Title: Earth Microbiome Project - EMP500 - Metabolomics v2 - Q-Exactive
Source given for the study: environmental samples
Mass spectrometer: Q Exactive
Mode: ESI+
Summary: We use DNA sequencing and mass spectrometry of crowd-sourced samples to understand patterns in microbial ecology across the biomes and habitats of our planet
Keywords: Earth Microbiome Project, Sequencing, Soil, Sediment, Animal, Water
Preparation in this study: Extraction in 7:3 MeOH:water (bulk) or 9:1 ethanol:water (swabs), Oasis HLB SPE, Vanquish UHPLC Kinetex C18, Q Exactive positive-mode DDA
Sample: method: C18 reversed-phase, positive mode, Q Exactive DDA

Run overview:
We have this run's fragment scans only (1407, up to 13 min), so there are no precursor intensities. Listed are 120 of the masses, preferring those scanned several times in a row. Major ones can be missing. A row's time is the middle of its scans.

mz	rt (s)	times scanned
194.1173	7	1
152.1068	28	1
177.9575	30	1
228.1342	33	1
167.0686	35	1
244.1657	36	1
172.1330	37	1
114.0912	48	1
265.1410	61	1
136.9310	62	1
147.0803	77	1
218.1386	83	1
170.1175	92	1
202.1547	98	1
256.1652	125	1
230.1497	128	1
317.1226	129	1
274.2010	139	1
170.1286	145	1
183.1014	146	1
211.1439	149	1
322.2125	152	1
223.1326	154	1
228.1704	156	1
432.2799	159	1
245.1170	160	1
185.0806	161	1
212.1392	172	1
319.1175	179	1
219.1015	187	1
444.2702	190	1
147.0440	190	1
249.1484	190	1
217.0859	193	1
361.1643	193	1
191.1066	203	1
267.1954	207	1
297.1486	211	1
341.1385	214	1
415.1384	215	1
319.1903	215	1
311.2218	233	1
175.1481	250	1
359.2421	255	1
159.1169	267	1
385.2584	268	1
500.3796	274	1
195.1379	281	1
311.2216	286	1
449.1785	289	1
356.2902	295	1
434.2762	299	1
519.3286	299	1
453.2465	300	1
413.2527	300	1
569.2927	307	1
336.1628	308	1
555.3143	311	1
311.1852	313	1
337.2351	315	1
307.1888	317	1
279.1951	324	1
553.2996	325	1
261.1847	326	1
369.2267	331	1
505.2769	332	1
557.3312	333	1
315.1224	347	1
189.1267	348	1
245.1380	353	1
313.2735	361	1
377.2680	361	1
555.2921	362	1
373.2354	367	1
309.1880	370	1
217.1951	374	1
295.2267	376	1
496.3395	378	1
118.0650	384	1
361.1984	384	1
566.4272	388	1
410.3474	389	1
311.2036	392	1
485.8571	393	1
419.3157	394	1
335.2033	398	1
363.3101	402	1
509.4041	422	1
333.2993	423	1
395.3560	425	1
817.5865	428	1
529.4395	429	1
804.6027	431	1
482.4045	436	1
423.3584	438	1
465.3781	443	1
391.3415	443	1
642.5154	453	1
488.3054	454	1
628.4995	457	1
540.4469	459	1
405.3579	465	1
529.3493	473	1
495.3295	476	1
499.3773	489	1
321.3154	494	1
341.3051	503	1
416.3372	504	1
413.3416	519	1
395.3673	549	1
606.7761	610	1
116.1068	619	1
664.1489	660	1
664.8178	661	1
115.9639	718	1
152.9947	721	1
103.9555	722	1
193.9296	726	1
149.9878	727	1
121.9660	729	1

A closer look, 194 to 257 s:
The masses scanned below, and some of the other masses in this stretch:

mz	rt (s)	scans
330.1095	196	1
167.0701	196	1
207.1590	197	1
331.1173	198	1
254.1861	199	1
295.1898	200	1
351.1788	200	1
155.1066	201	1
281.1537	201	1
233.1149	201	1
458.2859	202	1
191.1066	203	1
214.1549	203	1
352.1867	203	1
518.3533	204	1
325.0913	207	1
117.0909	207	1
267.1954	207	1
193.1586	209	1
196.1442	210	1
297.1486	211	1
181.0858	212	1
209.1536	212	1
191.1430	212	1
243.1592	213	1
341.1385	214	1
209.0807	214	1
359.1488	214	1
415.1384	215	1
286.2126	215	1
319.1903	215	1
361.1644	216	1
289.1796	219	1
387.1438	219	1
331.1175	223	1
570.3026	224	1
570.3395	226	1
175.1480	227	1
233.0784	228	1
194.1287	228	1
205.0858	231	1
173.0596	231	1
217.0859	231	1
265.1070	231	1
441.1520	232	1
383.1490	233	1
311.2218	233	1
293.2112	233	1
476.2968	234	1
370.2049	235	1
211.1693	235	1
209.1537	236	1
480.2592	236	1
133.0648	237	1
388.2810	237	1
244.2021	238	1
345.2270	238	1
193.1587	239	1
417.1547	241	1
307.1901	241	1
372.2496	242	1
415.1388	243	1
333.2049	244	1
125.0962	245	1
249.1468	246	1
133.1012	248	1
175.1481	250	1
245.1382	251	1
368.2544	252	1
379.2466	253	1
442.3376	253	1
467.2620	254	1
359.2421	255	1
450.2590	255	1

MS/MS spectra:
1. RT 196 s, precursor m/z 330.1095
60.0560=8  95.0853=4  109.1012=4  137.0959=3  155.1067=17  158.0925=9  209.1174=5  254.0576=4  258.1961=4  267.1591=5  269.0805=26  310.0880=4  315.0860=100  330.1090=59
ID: Low-mass fragments fit 158.0925 C6H12N3O2+, 155.1067 C9H15O2+.

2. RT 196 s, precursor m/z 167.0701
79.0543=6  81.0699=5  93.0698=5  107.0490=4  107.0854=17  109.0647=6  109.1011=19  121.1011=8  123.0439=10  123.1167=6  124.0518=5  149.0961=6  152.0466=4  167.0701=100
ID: The ion is C9H11O3+. Possibly formed in the source. (p = 1.00).
Assigned peaks: 79.0543 C6H7+ (loss of C3H4O3); 81.0699 C6H9+ (loss of C3H2O3); 93.0698 C7H9+ (loss of C2H2O3); 107.0490 C7H7O+ (loss of C2H4O2); 109.0647 C7H9O+ (loss of C2H2O2); 123.0439 C7H7O2+ (loss of C2H4O); 124.0518 C7H8O2+•; 152.0466 C8H8O3+•; 167.0701 precursor

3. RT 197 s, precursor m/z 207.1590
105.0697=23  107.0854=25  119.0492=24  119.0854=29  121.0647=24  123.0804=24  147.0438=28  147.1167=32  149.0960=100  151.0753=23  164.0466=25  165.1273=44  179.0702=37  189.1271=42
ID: Ion formula probably C10H23O4+.

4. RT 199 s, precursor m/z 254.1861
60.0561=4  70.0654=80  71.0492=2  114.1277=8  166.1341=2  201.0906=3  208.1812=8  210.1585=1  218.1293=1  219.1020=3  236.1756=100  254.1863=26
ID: Likely formula C13H23N3O2 ([M+H]+, ion C13H24N3O2+). (p = 0.80).
Assigned peaks: 70.0654 C4H8N+; 114.1277 C7H16N+; 208.1812 C12H22N3+ (loss of CH2O2); 236.1756 C13H22N3O+ (loss of H2O); 254.1863 precursor

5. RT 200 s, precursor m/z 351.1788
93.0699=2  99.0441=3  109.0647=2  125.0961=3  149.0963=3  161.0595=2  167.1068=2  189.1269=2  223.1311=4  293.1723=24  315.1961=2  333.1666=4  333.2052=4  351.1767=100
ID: Ion formula probably C17H28NaO6+. (p = 0.63).
Assigned peaks: 93.0699 C7H9+; 99.0441 C5H7O2+; 109.0647 C7H9O+; 125.0961 C8H13O+; 149.0963 C10H13O+; 161.0595 C10H9O2+; 167.1068 C10H15O2+; 189.1269 C13H17O+; 223.1311 C11H20NaO3+; 293.1723 C15H26NaO4+ (loss of C2H2O2); 333.1666 C17H26NaO5+ (loss of H2O); 351.1767 precursor

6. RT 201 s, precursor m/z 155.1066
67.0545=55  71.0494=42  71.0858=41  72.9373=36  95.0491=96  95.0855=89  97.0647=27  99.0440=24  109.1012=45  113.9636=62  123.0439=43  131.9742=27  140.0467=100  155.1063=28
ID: Likely formula C9H14O2 ([M+H]+, ion C9H15O2+). (p = 0.80).
Assigned peaks: 67.0545 C5H7+ (loss of C4H8O2); 71.0494 C4H7O+ (loss of C5H8O); 71.0858 C5H11+ (loss of C4H4O2); 95.0491 C6H7O+ (loss of C3H8O); 95.0855 C7H11+ (loss of C2H4O2); 97.0647 C6H9O+ (loss of C3H6O); 99.0440 C5H7O2+ (loss of C4H8); 109.1012 C8H13+ (loss of CH2O2); 155.1063 precursor

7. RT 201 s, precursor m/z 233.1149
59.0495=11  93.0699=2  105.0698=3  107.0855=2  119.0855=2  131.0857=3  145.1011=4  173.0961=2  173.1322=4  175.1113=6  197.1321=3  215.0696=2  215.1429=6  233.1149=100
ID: Likely formula C12H18O3 ([M+Na]+, ion C12H18NaO3+). (p = 0.78).
Assigned peaks: 59.0495 C3H7O+; 93.0699 C7H9+; 105.0698 C8H9+; 107.0855 C8H11+; 119.0855 C9H11+; 131.0857 C10H11+; 145.1011 C11H13+; 173.0961 C12H13O+; 175.1113 C12H15O+; 233.1149 precursor

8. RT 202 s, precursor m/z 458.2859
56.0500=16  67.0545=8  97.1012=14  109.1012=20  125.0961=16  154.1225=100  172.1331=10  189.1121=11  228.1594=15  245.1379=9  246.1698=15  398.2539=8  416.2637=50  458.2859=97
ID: Likely formula C22H39N3O7 ([M+H]+, ion C22H40N3O7+). (p = 0.77).
Assigned peaks: 56.0500 C3H6N+; 67.0545 C5H7+; 97.1012 C7H13+; 109.1012 C8H13+; 125.0961 C8H13O+; 154.1225 C9H16NO+; 172.1331 C9H18NO2+; 189.1121 C9H17O4+; 228.1594 C12H22NO3+; 245.1379 C12H21O5+; 246.1698 C12H24NO4+; 398.2539 C21H36NO6+ (loss of CH4N2O); 416.2637 C21H38NO7+ (loss of CH2N2); 458.2859 precursor

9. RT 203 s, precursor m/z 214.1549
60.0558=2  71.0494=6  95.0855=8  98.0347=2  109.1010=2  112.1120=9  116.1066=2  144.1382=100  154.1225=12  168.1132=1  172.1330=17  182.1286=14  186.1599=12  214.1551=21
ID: Likely formula C10H19N3O2 ([M+H]+, ion C10H20N3O2+). (p = 0.87).
Assigned peaks: 71.0494 C4H7O+; 95.0855 C7H11+; 112.1120 C7H14N+; 144.1382 C8H18NO+ (loss of C2H2N2O); 154.1225 C9H16NO+ (loss of CH4N2O); 172.1330 C9H18NO2+ (loss of CH2N2); 182.1286 C9H16N3O+ (loss of CH4O); 186.1599 C9H20N3O+ (loss of CO); 214.1551 precursor

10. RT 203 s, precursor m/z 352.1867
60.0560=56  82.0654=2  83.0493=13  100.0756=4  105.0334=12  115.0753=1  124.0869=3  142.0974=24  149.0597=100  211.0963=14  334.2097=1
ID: Ion formula probably C17H26N3O5+. (p = 0.83). Likely class: Benzene and substituted derivatives.
Assigned peaks: 83.0493 C5H7O+; 100.0756 C5H10NO+; 105.0334 C7H5O+; 142.0974 C6H12N3O+; 149.0597 C9H9O2+; 211.0963 C11H15O4+

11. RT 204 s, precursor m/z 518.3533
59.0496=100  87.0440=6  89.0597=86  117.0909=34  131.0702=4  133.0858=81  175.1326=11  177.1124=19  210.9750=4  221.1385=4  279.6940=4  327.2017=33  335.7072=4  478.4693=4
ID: Likely formula C23H48O11 ([M+NH4]+, ion C23H52NO11+). (p = 0.96). Likely class: Organooxygen compounds.
Assigned peaks: 59.0496 C3H7O+; 87.0440 C4H7O2+; 89.0597 C4H9O2+; 117.0909 C6H13O2+; 131.0702 C6H11O3+; 133.0858 C6H13O3+; 175.1326 C9H19O3+; 177.1124 C8H17O4+; 221.1385 C10H21O5+; 327.2017 C14H31O8+
Possible structures for C23H48O11 [M+NH4]+ (probability): CC(CO)OCC(C)OCC(C)OCCOCCOCCOCCOCCOCCOCCO (in silico), p=16%; none of these, p=84%

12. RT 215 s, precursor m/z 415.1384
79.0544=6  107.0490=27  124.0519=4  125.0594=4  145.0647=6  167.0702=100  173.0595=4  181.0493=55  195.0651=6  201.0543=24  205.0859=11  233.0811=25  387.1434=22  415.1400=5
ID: The ion is C22H23O8+. (p = 0.99).
Assigned peaks: 79.0544 C6H7+; 107.0490 C7H7O+; 125.0594 C7H9O2+; 145.0647 C10H9O+; 167.0702 C9H11O3+; 173.0595 C11H9O2+; 181.0493 C9H9O4+; 195.0651 C10H11O4+; 201.0543 C12H9O3+; 205.0859 C12H13O3+; 233.0811 C13H13O4+; 387.1434 C21H23O7+ (loss of CO); 415.1400 precursor

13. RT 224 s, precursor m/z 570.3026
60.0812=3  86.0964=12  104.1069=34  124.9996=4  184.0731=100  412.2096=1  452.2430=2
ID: Candidate ion formulas, none certain: C30H45NNaO8+, score 0.31. Low-mass fragments fit 104.1069 C5H14NO+, 86.0964 C5H12N+.

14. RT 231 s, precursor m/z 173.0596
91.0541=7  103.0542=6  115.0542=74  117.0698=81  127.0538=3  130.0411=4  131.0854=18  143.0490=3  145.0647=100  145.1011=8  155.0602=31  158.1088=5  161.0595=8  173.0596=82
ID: The ion is C11H9O2+. (p = 1.00).
Assigned peaks: 91.0541 C7H7+ (loss of C4H2O2); 103.0542 C8H7+ (loss of C3H2O2); 115.0542 C9H7+ (loss of C2H2O2); 117.0698 C9H9+ (loss of C2O2); 145.0647 C10H9O+ (loss of CO)

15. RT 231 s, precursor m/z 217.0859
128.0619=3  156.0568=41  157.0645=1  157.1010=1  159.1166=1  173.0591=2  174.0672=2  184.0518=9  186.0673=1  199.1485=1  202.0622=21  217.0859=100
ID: The ion is C13H13O3+. (p = 1.00).
Assigned peaks: 156.0568 C11H8O+•; 184.0518 C12H8O2+•; 202.0622 C12H10O3+•; 217.0859 precursor

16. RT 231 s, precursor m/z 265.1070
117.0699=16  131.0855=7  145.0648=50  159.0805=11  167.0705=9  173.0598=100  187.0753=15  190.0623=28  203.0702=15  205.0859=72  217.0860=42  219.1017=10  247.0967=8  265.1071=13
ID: The ion is C14H17O5+. (p = 1.00).
Assigned peaks: 117.0699 C9H9+; 131.0855 C10H11+; 145.0648 C10H9O+; 159.0805 C11H11O+; 167.0705 C9H11O3+ (loss of C5H6O2); 173.0598 C11H9O2+ (loss of C3H8O3); 187.0753 C12H11O2+ (loss of C2H6O3); 190.0623 C11H10O3+•; 203.0702 C12H11O3+ (loss of C2H6O2); 205.0859 C12H13O3+ (loss of C2H4O2); 217.0860 C13H13O3+ (loss of CH4O2); 219.1017 C13H15O3+ (loss of CH2O2); 247.0967 C14H15O4+ (loss of H2O); 265.1071 precursor

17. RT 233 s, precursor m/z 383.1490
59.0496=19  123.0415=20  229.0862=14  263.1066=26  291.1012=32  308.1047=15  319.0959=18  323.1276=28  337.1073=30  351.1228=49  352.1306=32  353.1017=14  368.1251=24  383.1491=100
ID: Ion formula probably C22H23O6+. (p = 0.81).
Assigned peaks: 59.0496 C3H7O+; 229.0862 C14H13O3+; 263.1066 C18H15O2+; 291.1012 C19H15O3+ (loss of C3H8O3); 308.1047 C19H16O4+•; 319.0959 C20H15O4+; 323.1276 C20H19O4+ (loss of C2H4O2); 337.1073 C20H17O5+ (loss of C2H6O); 351.1228 C21H19O5+ (loss of CH4O); 352.1306 C21H20O5+•; 353.1017 C20H17O6+ (loss of C2H6); 368.1251 C21H20O6+•; 383.1491 precursor

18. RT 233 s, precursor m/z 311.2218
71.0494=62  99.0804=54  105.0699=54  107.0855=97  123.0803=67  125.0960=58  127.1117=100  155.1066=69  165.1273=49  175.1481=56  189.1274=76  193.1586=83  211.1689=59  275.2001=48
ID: The ion is C18H31O4+. (p = 1.00).
Assigned peaks: 71.0494 C4H7O+; 99.0804 C6H11O+; 105.0699 C8H9+; 107.0855 C8H11+; 123.0803 C8H11O+; 125.0960 C8H13O+; 127.1117 C8H15O+; 155.1066 C9H15O2+; 165.1273 C11H17O+; 175.1481 C13H19+; 193.1586 C13H21O+; 211.1689 C13H23O2+; 275.2001 C18H27O2+ (loss of 2 H2O)

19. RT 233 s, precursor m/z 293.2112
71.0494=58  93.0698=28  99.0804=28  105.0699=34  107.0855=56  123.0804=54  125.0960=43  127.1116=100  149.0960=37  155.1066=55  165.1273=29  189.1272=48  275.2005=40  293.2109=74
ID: The ion is C18H29O3+. (p = 1.00).
Assigned peaks: 71.0494 C4H7O+; 93.0698 C7H9+; 99.0804 C6H11O+; 105.0699 C8H9+; 107.0855 C8H11+; 123.0804 C8H11O+; 125.0960 C8H13O+; 127.1116 C8H15O+; 149.0960 C10H13O+; 155.1066 C9H15O2+; 165.1273 C11H17O+; 189.1272 C13H17O+; 275.2005 C18H27O2+ (loss of H2O); 293.2109 precursor

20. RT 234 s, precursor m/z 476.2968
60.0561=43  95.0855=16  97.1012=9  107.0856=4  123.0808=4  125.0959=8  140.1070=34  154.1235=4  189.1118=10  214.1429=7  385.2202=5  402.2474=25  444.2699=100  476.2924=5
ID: Likely formula C22H41N3O8 ([M+H]+, ion C22H42N3O8+). (p = 0.91).
Assigned peaks: 95.0855 C7H11+; 97.1012 C7H13+; 107.0856 C8H11+; 123.0808 C8H11O+; 125.0959 C8H13O+; 140.1070 C8H14NO+; 154.1235 C9H16NO+; 189.1118 C9H17O4+; 214.1429 C11H20NO3+; 402.2474 C20H36NO7+ (loss of C2H6N2O); 444.2699 C21H38N3O7+ (loss of CH4O); 476.2924 precursor

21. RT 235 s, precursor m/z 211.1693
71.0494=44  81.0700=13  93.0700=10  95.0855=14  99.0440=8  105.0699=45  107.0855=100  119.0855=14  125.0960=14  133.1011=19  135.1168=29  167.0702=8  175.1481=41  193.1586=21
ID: The ion is C13H23O2+. Possibly formed in the source. (p = 1.00).
Assigned peaks: 71.0494 C4H7O+; 81.0700 C6H9+; 93.0700 C7H9+; 95.0855 C7H11+; 99.0440 C5H7O2+; 105.0699 C8H9+; 107.0855 C8H11+; 125.0960 C8H13O+ (loss of C5H10O); 133.1011 C10H13+; 135.1168 C10H15+ (loss of C3H8O2); 175.1481 C13H19+ (loss of 2 H2O); 193.1586 C13H21O+ (loss of H2O)

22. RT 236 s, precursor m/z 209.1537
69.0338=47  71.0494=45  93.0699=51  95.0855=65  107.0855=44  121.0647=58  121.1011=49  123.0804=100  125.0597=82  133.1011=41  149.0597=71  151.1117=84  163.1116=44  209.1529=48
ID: The ion is C13H21O2+. (p = 1.00).
Assigned peaks: 69.0338 C4H5O+; 71.0494 C4H7O+; 93.0699 C7H9+; 95.0855 C7H11+; 107.0855 C8H11+; 121.0647 C8H9O+ (loss of C5H12O); 121.1011 C9H13+ (loss of C4H8O2); 123.0804 C8H11O+ (loss of C5H10O); 125.0597 C7H9O2+ (loss of C6H12); 133.1011 C10H13+ (loss of C3H8O2); 151.1117 C10H15O+ (loss of C3H6O); 163.1116 C11H15O+ (loss of C2H6O); 209.1529 precursor

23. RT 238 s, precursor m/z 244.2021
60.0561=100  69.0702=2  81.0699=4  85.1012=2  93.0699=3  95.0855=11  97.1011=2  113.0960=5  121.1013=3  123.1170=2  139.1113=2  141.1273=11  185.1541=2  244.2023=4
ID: Ion formula probably C12H26N3O2+. Another ion of the same compound would help confirm this. (p = 0.55).
Assigned peaks: 81.0699 C6H9+; 95.0855 C7H11+; 113.0960 C7H13O+; 141.1273 C9H17O+; 244.2023 precursor

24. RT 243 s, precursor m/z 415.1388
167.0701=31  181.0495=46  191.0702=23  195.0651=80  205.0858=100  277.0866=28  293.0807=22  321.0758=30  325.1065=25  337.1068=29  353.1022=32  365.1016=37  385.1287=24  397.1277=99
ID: The ion is C22H23O8+. (p = 1.00).
Assigned peaks: 167.0701 C9H11O3+; 181.0495 C9H9O4+; 191.0702 C11H11O3+; 195.0651 C10H11O4+; 205.0858 C12H13O3+; 277.0866 C18H13O3+; 293.0807 C18H13O4+; 321.0758 C19H13O5+; 325.1065 C19H17O5+ (loss of C3H6O3); 337.1068 C20H17O5+ (loss of C2H6O3); 353.1022 C20H17O6+ (loss of C2H6O2); 365.1016 C21H17O6+; 385.1287 C21H21O7+ (loss of CH2O); 397.1277 C22H21O7+ (loss of H2O)

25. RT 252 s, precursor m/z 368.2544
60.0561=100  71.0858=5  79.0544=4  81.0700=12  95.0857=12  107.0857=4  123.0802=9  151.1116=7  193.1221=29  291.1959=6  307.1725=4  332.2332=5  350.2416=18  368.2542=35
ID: Ion formula probably C19H34N3O4+. (p = 0.82).
Assigned peaks: 71.0858 C5H11+; 79.0544 C6H7+; 81.0700 C6H9+; 95.0857 C7H11+; 123.0802 C8H11O+; 151.1116 C10H15O+; 193.1221 C12H17O2+; 291.1959 C18H27O3+ (loss of CH7N3O); 332.2332 C19H30N3O2+ (loss of 2 H2O); 368.2542 precursor

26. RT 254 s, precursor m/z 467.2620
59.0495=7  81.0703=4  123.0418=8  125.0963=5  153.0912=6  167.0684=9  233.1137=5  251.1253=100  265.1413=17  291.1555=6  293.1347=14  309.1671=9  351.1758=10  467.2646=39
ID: Ion formula probably C23H40NaO8+. (p = 0.70).
Assigned peaks: 59.0495 C3H7O+; 81.0703 C6H9+; 123.0418 C5H8NaO2+; 125.0963 C8H13O+; 153.0912 C9H13O2+; 167.0684 C7H12NaO3+; 233.1137 C12H18NaO3+; 251.1253 C12H20NaO4+; 265.1413 C13H22NaO4+; 291.1555 C15H24NaO4+; 293.1347 C14H22NaO5+; 309.1671 C15H26NaO5+; 467.2646 precursor

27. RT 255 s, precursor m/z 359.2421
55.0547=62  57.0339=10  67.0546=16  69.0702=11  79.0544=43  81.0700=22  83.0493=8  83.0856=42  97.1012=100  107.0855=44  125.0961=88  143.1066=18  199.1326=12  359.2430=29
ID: Ion formula probably C19H35O6+. Another ion of the same compound would help confirm this. (p = 0.88).
Assigned peaks: 55.0547 C4H7+; 57.0339 C3H5O+; 67.0546 C5H7+; 69.0702 C5H9+; 79.0544 C6H7+; 81.0700 C6H9+; 83.0493 C5H7O+; 83.0856 C6H11+; 97.1012 C7H13+; 107.0855 C8H11+; 125.0961 C8H13O+; 143.1066 C8H15O2+; 199.1326 C11H19O3+; 359.2430 precursor

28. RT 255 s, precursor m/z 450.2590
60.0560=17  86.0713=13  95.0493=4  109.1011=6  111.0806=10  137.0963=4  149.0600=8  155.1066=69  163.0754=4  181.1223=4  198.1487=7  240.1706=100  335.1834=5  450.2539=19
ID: Candidate ion formulas, none certain: C23H36N3O6+, score 0.19. Low-mass fragments fit 155.1066 C9H15O2+, 111.0806 C7H11O+, 109.1011 C8H13+, 86.0713 C3H8N3+.

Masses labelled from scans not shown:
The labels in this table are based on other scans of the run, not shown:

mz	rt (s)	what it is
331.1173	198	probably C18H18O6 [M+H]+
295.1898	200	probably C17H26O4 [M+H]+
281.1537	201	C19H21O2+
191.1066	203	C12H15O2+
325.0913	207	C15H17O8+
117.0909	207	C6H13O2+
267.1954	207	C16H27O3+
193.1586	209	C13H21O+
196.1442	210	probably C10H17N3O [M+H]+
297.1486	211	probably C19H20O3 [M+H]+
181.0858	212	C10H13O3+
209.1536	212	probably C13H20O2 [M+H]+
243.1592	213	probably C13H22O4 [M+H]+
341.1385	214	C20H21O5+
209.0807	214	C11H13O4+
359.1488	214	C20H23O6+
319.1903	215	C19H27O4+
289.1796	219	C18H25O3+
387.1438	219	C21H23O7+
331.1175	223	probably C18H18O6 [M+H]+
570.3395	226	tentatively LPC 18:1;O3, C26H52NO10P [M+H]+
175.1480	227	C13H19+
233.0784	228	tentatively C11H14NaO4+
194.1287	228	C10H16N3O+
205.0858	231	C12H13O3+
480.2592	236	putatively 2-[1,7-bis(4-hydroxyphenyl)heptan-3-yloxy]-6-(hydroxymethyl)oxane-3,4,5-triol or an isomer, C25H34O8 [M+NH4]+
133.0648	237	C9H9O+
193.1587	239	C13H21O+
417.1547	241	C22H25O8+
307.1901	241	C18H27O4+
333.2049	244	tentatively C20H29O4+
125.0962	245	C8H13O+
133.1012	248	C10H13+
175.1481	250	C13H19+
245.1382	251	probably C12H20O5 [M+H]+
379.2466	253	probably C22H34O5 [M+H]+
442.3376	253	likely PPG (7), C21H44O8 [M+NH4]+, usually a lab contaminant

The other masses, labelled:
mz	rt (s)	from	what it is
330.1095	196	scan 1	not assigned
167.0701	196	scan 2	C9H11O3+
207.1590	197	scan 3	tentatively C10H23O4+
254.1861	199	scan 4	probably C13H23N3O2 [M+H]+
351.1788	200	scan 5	tentatively C17H28NaO6+
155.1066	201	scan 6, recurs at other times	probably C9H14O2 [M+H]+ (perhaps background, or a peak's tail)
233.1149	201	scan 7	probably C12H18O3 [M+Na]+
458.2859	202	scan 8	probably C22H39N3O7 [M+H]+
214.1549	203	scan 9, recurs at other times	probably C10H19N3O2 [M+H]+ (perhaps background, or a peak's tail)
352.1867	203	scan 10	tentatively C17H26N3O5+
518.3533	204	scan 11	probably C23H48O11 [M+NH4]+
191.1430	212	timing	probably [M+H-H2O]+ of the molecule that gives 209.1536 (C13H20O2)
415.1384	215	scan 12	C22H23O8+
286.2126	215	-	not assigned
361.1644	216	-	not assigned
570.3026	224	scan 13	not assigned
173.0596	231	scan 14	C11H9O2+
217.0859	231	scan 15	C13H13O3+
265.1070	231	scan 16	C14H17O5+
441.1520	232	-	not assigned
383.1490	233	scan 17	tentatively C22H23O6+
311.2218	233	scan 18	C18H31O4+
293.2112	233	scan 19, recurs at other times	C18H29O3+ (perhaps background, or a peak's tail)
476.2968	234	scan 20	probably C22H41N3O8 [M+H]+
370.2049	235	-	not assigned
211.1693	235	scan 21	C13H23O2+
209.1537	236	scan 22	C13H21O2+
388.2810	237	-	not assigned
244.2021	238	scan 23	tentatively C12H26N3O2+
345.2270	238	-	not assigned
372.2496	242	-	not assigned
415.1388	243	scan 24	C22H23O8+
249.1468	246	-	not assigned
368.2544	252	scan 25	tentatively C19H34N3O4+
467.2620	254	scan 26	tentatively C23H40NaO8+
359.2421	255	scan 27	tentatively C19H35O6+
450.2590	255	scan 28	not assigned

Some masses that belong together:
- At 212 s, 2 masses probably come from one molecule, C13H20O2: 209.1536 [M+H]+ and 191.1430 [M+H-H2O]+.